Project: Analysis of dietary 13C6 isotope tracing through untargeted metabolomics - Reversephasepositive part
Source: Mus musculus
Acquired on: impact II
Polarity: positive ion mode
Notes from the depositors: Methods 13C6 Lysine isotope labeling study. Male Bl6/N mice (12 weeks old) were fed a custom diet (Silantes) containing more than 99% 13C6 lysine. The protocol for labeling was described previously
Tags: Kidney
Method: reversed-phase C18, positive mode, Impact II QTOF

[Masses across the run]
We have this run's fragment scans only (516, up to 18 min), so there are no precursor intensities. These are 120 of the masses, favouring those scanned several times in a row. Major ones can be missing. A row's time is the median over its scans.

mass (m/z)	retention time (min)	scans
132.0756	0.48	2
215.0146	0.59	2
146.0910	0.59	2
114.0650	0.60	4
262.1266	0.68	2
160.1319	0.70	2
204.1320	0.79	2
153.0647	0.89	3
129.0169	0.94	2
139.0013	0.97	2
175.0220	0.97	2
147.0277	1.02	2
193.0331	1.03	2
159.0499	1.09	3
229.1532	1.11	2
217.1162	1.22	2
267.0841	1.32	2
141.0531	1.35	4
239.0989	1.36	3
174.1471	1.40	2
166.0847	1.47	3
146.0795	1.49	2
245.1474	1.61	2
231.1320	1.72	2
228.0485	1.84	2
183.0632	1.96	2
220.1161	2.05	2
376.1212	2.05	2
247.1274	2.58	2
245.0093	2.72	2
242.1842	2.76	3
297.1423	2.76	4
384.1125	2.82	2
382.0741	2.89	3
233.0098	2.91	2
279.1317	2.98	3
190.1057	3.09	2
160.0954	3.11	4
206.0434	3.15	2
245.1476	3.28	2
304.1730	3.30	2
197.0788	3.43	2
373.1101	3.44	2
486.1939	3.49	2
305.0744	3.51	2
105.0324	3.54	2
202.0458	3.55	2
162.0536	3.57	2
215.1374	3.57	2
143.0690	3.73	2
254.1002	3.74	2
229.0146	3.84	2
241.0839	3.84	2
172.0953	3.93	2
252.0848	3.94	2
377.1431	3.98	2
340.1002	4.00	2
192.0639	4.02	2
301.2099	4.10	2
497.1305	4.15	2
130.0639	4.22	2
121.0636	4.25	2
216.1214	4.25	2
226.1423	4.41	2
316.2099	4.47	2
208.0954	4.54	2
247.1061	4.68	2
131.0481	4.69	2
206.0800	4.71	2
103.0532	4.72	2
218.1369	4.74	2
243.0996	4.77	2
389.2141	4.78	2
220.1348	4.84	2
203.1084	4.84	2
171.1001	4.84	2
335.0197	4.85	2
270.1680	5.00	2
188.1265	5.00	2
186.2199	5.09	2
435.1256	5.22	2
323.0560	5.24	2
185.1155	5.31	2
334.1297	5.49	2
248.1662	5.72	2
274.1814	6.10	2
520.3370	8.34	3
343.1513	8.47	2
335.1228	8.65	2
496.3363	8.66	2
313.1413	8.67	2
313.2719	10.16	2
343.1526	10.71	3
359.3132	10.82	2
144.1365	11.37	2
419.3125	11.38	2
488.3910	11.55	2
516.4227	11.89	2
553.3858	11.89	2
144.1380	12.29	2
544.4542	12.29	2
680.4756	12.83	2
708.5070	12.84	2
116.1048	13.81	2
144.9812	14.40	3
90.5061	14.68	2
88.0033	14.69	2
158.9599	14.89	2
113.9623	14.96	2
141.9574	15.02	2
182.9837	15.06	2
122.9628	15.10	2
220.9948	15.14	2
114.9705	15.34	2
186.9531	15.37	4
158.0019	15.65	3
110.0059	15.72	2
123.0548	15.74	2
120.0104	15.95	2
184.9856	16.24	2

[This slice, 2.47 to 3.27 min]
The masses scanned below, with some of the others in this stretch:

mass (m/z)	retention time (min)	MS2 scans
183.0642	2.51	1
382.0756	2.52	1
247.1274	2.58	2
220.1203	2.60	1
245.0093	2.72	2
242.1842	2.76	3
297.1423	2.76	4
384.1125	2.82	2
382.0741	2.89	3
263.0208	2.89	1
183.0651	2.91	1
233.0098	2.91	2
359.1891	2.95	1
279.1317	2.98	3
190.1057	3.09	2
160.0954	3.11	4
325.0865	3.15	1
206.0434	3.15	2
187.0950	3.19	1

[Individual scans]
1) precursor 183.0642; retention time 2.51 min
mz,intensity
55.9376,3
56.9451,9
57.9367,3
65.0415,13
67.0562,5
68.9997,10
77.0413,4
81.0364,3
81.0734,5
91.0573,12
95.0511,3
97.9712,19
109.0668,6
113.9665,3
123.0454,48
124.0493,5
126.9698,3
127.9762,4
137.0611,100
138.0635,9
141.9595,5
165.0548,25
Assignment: Neutral losses: H2O to 165.0548, CH2O2 to 137.0611, C2H4O2 to 123.0454. Ranked ion formulas (unconfirmed): C9H11O4+ 0.97. The first would be C9H10O4 as [M+H]+. Assuming C9H11O4+: assigned product ions: 165.0548 C9H9O3+, 137.0611 C8H9O2+, 123.0454 C7H7O2+. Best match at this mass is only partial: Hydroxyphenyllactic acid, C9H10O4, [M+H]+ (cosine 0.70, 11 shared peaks).

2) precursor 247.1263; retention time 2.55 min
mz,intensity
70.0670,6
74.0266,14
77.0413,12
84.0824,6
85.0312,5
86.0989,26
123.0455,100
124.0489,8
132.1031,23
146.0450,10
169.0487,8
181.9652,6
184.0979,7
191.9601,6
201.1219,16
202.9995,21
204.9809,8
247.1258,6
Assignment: Fragments with one fitting formula: 132.1031 C6H14NO2+.

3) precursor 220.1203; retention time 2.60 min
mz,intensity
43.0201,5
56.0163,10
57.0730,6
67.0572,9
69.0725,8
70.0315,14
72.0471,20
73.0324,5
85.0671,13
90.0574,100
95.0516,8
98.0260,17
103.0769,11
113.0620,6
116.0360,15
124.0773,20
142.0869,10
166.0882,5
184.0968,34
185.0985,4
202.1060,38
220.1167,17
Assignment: Fragments with one fitting formula: 103.0769 C5H11O2+.

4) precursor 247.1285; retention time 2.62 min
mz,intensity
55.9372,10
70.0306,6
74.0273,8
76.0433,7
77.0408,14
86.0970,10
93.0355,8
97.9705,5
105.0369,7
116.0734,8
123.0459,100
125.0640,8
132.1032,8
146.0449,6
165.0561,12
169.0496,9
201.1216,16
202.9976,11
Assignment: Fragments with one fitting formula: 132.1032 C6H14NO2+, 86.0970 C5H12N+.

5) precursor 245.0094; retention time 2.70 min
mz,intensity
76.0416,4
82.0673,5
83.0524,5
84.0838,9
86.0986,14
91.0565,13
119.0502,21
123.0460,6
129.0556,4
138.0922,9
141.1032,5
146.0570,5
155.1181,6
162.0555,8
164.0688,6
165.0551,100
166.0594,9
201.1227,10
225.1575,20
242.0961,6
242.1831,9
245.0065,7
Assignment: Likely formula C9H8O6S ([M+H]+, ion C9H9O6S+).
Fragment ions:
  119.0502 C8H7O+
  129.0556 C6H9O3+
  165.0551 C9H9O3+ loss of SO3

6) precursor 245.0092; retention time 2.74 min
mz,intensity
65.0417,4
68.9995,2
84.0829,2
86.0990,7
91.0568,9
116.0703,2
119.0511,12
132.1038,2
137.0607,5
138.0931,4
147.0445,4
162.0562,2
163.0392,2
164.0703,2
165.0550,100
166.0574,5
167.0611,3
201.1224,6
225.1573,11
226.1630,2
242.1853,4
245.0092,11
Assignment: Likely formula C9H8O6S ([M+H]+, ion C9H9O6S+).
Fragment ions:
  137.0607 C8H9O2+
  165.0550 C9H9O3+ loss of SO3

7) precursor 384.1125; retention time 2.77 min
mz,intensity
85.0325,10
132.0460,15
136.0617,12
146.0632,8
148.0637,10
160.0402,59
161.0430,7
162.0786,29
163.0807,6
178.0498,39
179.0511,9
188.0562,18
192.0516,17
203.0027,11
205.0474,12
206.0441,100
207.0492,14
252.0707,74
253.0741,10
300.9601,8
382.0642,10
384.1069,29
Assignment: [M+H]+ of C14H17N5O8; best candidate, uncertain: S-N6-succinyladenosine, O=C(O)CC(Nc1ncnc2c1ncn2C1OC(CO)C(O)C1O)C(=O)O. Class: Purine nucleosides.
Fragment ions:
  132.0460 C8H6NO+
  160.0402 C9H6NO2+
  162.0786 C7H8N5+
  188.0562 C7H10NO5+
  205.0474 C6H9N2O6+
Chance of each structure for C14H17N5O8 [M+H]+:
  S-N6-succinyladenosine, O=C(O)CC(Nc1ncnc2c1ncn2C1OC(CO)C(O)C1O)C(=O)O: 0.66
  none of these: 0.34

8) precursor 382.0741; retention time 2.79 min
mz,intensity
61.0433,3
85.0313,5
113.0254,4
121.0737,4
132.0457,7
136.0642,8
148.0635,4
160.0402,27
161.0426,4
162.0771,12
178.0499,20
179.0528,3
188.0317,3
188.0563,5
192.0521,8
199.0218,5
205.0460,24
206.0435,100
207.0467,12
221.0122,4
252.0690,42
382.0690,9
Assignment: Likely formula C16H15NO10 ([M+H]+, ion C16H16NO10+).
Fragment ions:
  132.0457 C8H6NO+
  160.0402 C9H6NO2+
  178.0499 C9H8NO3+
  188.0563 C7H10NO5+
  192.0521 C6H10NO6+

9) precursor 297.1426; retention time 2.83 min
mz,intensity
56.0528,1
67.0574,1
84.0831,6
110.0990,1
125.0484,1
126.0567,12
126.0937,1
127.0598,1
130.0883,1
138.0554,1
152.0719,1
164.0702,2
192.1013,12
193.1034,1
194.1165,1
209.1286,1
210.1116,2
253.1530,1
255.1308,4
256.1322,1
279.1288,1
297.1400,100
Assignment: Fragments with one fitting formula: 126.0567 C6H8NO2+.

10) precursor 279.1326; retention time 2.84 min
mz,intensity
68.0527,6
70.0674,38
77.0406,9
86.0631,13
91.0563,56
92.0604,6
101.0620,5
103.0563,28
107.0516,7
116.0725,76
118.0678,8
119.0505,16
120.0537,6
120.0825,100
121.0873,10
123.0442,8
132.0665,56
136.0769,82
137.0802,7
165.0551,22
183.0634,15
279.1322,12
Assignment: Composition C14H19N2O4+; not identified further. Another ion of the same compound would help confirm this.
Fragment ions:
  119.0505 C8H7O+
  120.0825 C8H10N+
  123.0442 C7H7O2+
  132.0665 C5H10NO3+
  136.0769 C8H10NO+
  165.0551 C9H9O3+

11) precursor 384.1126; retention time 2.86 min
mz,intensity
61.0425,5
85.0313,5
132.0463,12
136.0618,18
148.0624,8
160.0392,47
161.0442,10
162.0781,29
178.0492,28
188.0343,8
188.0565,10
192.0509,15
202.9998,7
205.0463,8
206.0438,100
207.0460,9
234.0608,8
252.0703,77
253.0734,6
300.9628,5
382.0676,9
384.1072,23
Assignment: [M+H]+ of C14H17N5O8; best candidate, uncertain: S-N6-succinyladenosine, O=C(O)CC(Nc1ncnc2c1ncn2C1OC(CO)C(O)C1O)C(=O)O. Class: Purine nucleosides.
Fragment ions:
  148.0624 C6H6N5+
  188.0343 C10H6NO3+
  192.0509 C6H10NO6+
  205.0463 C6H9N2O6+
Chance of each structure for C14H17N5O8 [M+H]+:
  S-N6-succinyladenosine, O=C(O)CC(Nc1ncnc2c1ncn2C1OC(CO)C(O)C1O)C(=O)O: 0.66
  none of these: 0.34

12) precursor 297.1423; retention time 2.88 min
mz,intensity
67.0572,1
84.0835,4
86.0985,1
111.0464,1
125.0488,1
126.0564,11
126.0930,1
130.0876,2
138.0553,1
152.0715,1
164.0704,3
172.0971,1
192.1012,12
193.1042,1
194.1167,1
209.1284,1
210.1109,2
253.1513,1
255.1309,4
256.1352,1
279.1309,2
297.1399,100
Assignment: Fragments with one fitting formula: 130.0876 C6H12NO2+, 126.0930 C7H12NO+, 126.0564 C6H8NO2+.

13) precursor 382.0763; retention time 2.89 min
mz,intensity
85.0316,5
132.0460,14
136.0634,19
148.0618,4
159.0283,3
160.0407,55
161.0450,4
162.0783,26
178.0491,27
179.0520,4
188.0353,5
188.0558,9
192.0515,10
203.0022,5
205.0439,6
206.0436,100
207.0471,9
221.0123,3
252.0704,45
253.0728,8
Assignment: Likely formula C16H15NO10 ([M+H]+, ion C16H16NO10+).
Fragment ions:
  132.0460 C8H6NO+
  160.0407 C9H6NO2+
  188.0353 C10H6NO3+
  188.0558 C7H10NO5+
  192.0515 C6H10NO6+

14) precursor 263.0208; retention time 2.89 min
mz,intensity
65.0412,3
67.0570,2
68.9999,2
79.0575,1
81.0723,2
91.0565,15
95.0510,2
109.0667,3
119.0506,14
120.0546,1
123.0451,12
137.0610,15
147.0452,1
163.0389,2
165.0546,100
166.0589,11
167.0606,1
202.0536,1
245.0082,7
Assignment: Likely formula C9H10O7S ([M+H]+, ion C9H11O7S+).
Fragment ions:
  119.0506 C8H7O+
  123.0451 C7H7O2+
  137.0610 C8H9O2+
  165.0546 C9H9O3+ loss of H2O4S

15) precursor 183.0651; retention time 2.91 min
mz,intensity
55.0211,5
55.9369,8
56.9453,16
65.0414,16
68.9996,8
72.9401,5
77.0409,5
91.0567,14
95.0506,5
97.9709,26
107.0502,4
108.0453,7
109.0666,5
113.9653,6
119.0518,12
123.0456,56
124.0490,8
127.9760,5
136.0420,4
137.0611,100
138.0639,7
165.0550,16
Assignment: Neutral losses: CH2O2 to 137.0611, C2H4O2 to 123.0456, CH2O2 + H2O to 119.0518. Ranked ion formulas (unconfirmed): C9H11O4+ 0.86. The first would be C9H10O4 as [M+H]+. Assuming C9H11O4+: fragments: 165.0550 C9H9O3+, 137.0611 C8H9O2+, 123.0456 C7H7O2+, 107.0502 C7H7O+, 95.0506 C6H7O+. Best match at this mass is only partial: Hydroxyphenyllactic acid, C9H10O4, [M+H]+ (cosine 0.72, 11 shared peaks).

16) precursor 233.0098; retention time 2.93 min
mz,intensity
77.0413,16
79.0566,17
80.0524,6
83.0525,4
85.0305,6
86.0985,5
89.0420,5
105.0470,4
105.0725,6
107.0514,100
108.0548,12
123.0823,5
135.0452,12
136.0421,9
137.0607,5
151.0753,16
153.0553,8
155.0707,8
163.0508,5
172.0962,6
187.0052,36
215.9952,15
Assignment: Composition C8H9O6S+; not identified further. Some main peaks are unassigned, so the spectrum may be mixed.

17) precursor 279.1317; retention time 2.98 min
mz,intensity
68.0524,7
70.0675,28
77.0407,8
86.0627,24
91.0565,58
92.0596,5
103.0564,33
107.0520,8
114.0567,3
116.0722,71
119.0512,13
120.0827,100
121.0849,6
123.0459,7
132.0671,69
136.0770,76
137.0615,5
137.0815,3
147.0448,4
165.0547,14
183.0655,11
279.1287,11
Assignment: Ion formula probably C14H19N2O4+. The call may need more than this one scan. Some main peaks are unassigned, so the spectrum may be mixed.

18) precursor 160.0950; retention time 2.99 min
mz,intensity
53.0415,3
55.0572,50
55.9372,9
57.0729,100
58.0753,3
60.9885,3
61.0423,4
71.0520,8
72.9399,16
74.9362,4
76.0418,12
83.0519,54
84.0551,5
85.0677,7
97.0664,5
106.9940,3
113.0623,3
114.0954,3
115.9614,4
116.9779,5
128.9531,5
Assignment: Composition C7H14NO3+; not identified further. Some main peaks are unassigned, so the spectrum may be mixed.

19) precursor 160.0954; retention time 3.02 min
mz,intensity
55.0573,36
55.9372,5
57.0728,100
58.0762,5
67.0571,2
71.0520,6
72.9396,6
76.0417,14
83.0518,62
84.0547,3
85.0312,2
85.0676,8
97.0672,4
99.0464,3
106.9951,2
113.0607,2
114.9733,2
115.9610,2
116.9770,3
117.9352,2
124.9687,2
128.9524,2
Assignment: Composition C7H14NO3+; not identified further. Some main peaks are unassigned, so the spectrum may be mixed.

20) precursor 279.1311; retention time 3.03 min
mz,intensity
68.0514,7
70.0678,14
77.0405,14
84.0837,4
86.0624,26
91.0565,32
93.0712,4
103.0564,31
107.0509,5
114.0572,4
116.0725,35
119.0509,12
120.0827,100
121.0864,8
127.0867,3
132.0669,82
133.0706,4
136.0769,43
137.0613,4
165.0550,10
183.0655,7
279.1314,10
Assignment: Fragments with one fitting formula: 136.0769 C8H10NO+, 132.0669 C5H10NO3+. Commonly read as 136.0769 (tyrosine immonium), though other structures fit.

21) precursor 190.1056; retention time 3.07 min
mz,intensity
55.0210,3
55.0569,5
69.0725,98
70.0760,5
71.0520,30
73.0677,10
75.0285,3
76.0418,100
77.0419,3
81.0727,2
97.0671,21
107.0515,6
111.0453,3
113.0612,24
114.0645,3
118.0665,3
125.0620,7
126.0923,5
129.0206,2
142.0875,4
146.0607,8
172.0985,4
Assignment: Ion formula probably C8H16NO4+. The call may need more than this one scan. Some main peaks are unassigned, so the spectrum may be mixed.

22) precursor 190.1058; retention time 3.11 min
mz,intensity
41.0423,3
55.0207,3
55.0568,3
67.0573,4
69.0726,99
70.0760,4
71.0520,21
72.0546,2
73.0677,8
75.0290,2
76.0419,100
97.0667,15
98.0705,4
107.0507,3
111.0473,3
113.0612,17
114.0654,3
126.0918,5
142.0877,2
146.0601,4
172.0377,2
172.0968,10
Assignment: Ion formula probably C8H16NO4+. The call may need more than this one scan. Some main peaks are unassigned, so the spectrum may be mixed.

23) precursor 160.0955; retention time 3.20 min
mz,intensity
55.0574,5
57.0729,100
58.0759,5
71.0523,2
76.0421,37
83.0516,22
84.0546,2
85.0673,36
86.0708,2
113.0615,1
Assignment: Ion formula probably C7H14NO3+. A better scan would help confirm this. Some main peaks are unassigned, so the spectrum may be mixed.

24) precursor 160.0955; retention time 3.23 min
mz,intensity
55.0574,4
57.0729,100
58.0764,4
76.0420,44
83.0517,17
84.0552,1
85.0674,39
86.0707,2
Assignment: Ion formula probably C7H14NO3+. A better scan would help confirm this. Some main peaks are unassigned, so the spectrum may be mixed.

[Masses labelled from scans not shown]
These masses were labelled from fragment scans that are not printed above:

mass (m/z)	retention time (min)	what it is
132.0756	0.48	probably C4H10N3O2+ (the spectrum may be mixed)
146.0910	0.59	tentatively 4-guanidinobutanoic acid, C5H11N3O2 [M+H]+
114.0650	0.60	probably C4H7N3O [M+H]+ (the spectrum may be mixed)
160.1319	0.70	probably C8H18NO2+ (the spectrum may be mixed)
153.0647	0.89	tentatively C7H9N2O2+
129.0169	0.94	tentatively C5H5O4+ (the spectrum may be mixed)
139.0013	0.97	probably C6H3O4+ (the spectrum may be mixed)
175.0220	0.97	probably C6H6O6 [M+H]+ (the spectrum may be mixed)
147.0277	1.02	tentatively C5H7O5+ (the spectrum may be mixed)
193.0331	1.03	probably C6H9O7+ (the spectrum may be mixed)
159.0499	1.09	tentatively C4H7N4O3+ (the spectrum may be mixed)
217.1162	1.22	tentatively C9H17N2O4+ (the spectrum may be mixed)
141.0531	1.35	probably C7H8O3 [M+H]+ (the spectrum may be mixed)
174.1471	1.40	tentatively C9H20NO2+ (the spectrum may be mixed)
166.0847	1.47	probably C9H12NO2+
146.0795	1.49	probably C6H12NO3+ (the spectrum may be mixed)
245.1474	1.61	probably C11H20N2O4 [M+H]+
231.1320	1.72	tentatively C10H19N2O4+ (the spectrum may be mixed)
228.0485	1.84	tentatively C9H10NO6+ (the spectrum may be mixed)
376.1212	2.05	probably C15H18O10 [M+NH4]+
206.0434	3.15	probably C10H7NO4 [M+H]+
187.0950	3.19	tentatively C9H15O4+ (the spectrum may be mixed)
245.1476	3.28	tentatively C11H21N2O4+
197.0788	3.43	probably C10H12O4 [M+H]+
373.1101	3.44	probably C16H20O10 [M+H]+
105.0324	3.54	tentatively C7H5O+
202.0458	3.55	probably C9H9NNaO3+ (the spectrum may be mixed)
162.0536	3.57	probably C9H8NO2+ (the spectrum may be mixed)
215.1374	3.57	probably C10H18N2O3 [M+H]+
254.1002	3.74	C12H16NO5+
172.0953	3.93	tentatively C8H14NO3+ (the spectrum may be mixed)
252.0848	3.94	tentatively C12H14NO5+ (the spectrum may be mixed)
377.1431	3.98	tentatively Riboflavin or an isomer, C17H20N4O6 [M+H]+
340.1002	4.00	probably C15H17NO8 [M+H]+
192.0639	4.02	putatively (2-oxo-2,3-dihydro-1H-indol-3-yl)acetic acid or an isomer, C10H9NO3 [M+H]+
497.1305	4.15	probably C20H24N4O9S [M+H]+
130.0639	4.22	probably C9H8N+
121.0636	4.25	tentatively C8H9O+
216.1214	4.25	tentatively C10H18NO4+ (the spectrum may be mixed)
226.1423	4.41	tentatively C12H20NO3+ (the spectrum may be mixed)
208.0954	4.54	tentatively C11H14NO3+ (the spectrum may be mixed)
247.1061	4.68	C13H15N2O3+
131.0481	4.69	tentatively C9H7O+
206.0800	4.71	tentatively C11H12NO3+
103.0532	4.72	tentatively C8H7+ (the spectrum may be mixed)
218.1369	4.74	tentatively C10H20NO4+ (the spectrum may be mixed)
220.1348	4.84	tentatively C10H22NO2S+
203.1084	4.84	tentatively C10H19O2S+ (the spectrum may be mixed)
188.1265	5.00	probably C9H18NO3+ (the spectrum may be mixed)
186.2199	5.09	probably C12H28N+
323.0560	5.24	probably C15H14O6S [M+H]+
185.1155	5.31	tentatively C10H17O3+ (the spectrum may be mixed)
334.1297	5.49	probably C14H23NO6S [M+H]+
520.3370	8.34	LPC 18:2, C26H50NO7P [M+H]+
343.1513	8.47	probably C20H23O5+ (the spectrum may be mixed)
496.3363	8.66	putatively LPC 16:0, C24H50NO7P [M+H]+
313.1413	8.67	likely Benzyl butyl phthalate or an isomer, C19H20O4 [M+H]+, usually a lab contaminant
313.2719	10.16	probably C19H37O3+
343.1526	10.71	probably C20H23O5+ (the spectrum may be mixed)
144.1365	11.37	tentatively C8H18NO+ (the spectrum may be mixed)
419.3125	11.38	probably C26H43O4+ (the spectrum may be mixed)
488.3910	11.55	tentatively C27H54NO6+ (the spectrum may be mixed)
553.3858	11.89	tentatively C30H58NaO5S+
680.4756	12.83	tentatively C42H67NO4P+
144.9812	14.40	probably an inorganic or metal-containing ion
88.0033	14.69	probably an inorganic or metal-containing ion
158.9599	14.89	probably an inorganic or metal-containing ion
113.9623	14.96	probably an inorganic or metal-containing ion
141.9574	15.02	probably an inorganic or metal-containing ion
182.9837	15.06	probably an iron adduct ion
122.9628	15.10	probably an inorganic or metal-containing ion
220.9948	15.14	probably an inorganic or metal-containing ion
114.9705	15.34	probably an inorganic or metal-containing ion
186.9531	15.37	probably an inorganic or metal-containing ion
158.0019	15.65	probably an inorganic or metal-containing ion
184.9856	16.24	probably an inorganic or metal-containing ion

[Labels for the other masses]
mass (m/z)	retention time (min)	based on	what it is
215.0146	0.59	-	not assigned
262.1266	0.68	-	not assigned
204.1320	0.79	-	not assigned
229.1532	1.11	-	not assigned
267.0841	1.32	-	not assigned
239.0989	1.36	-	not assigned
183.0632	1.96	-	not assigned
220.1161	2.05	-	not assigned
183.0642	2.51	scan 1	not assigned
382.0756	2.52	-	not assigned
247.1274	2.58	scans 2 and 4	not assigned
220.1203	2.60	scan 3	not assigned
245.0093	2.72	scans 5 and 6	probably C9H8O6S [M+H]+
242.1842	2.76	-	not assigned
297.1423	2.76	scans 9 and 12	not assigned
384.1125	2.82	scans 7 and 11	tentatively S-N6-succinyladenosine, C14H17N5O8 [M+H]+
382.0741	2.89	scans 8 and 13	probably C16H15NO10 [M+H]+
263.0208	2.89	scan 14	probably C9H10O7S [M+H]+
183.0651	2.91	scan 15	not assigned
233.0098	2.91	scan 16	probably C8H9O6S+ (the spectrum may be mixed)
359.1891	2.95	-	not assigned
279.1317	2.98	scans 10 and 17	probably C14H19N2O4+
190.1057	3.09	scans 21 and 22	tentatively C8H16NO4+ (the spectrum may be mixed)
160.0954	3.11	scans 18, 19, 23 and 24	probably C7H14NO3+ (the spectrum may be mixed)
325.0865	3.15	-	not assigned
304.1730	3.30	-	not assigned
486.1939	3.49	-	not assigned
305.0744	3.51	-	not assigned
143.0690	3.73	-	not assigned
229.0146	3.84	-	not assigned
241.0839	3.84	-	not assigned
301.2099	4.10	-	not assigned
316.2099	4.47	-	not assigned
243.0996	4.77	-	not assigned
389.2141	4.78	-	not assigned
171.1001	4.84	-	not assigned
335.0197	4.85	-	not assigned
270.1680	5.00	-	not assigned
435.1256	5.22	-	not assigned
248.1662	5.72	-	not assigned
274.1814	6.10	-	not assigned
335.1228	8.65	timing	probably [M+Na]+ of the molecule that gives 313.1413 (likely Benzyl butyl phthalate or an isomer), usually a lab contaminant
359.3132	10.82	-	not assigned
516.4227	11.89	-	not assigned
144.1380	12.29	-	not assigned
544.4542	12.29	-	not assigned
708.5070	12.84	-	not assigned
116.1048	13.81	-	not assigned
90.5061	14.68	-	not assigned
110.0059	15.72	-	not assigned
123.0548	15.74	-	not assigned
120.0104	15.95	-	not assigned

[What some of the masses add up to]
- At 8.67 min, 2 masses probably come from one molecule, likely Benzyl butyl phthalate or an isomer (C19H20O4), usually a lab contaminant: 313.1413 [M+H]+ and 335.1228 [M+Na]+.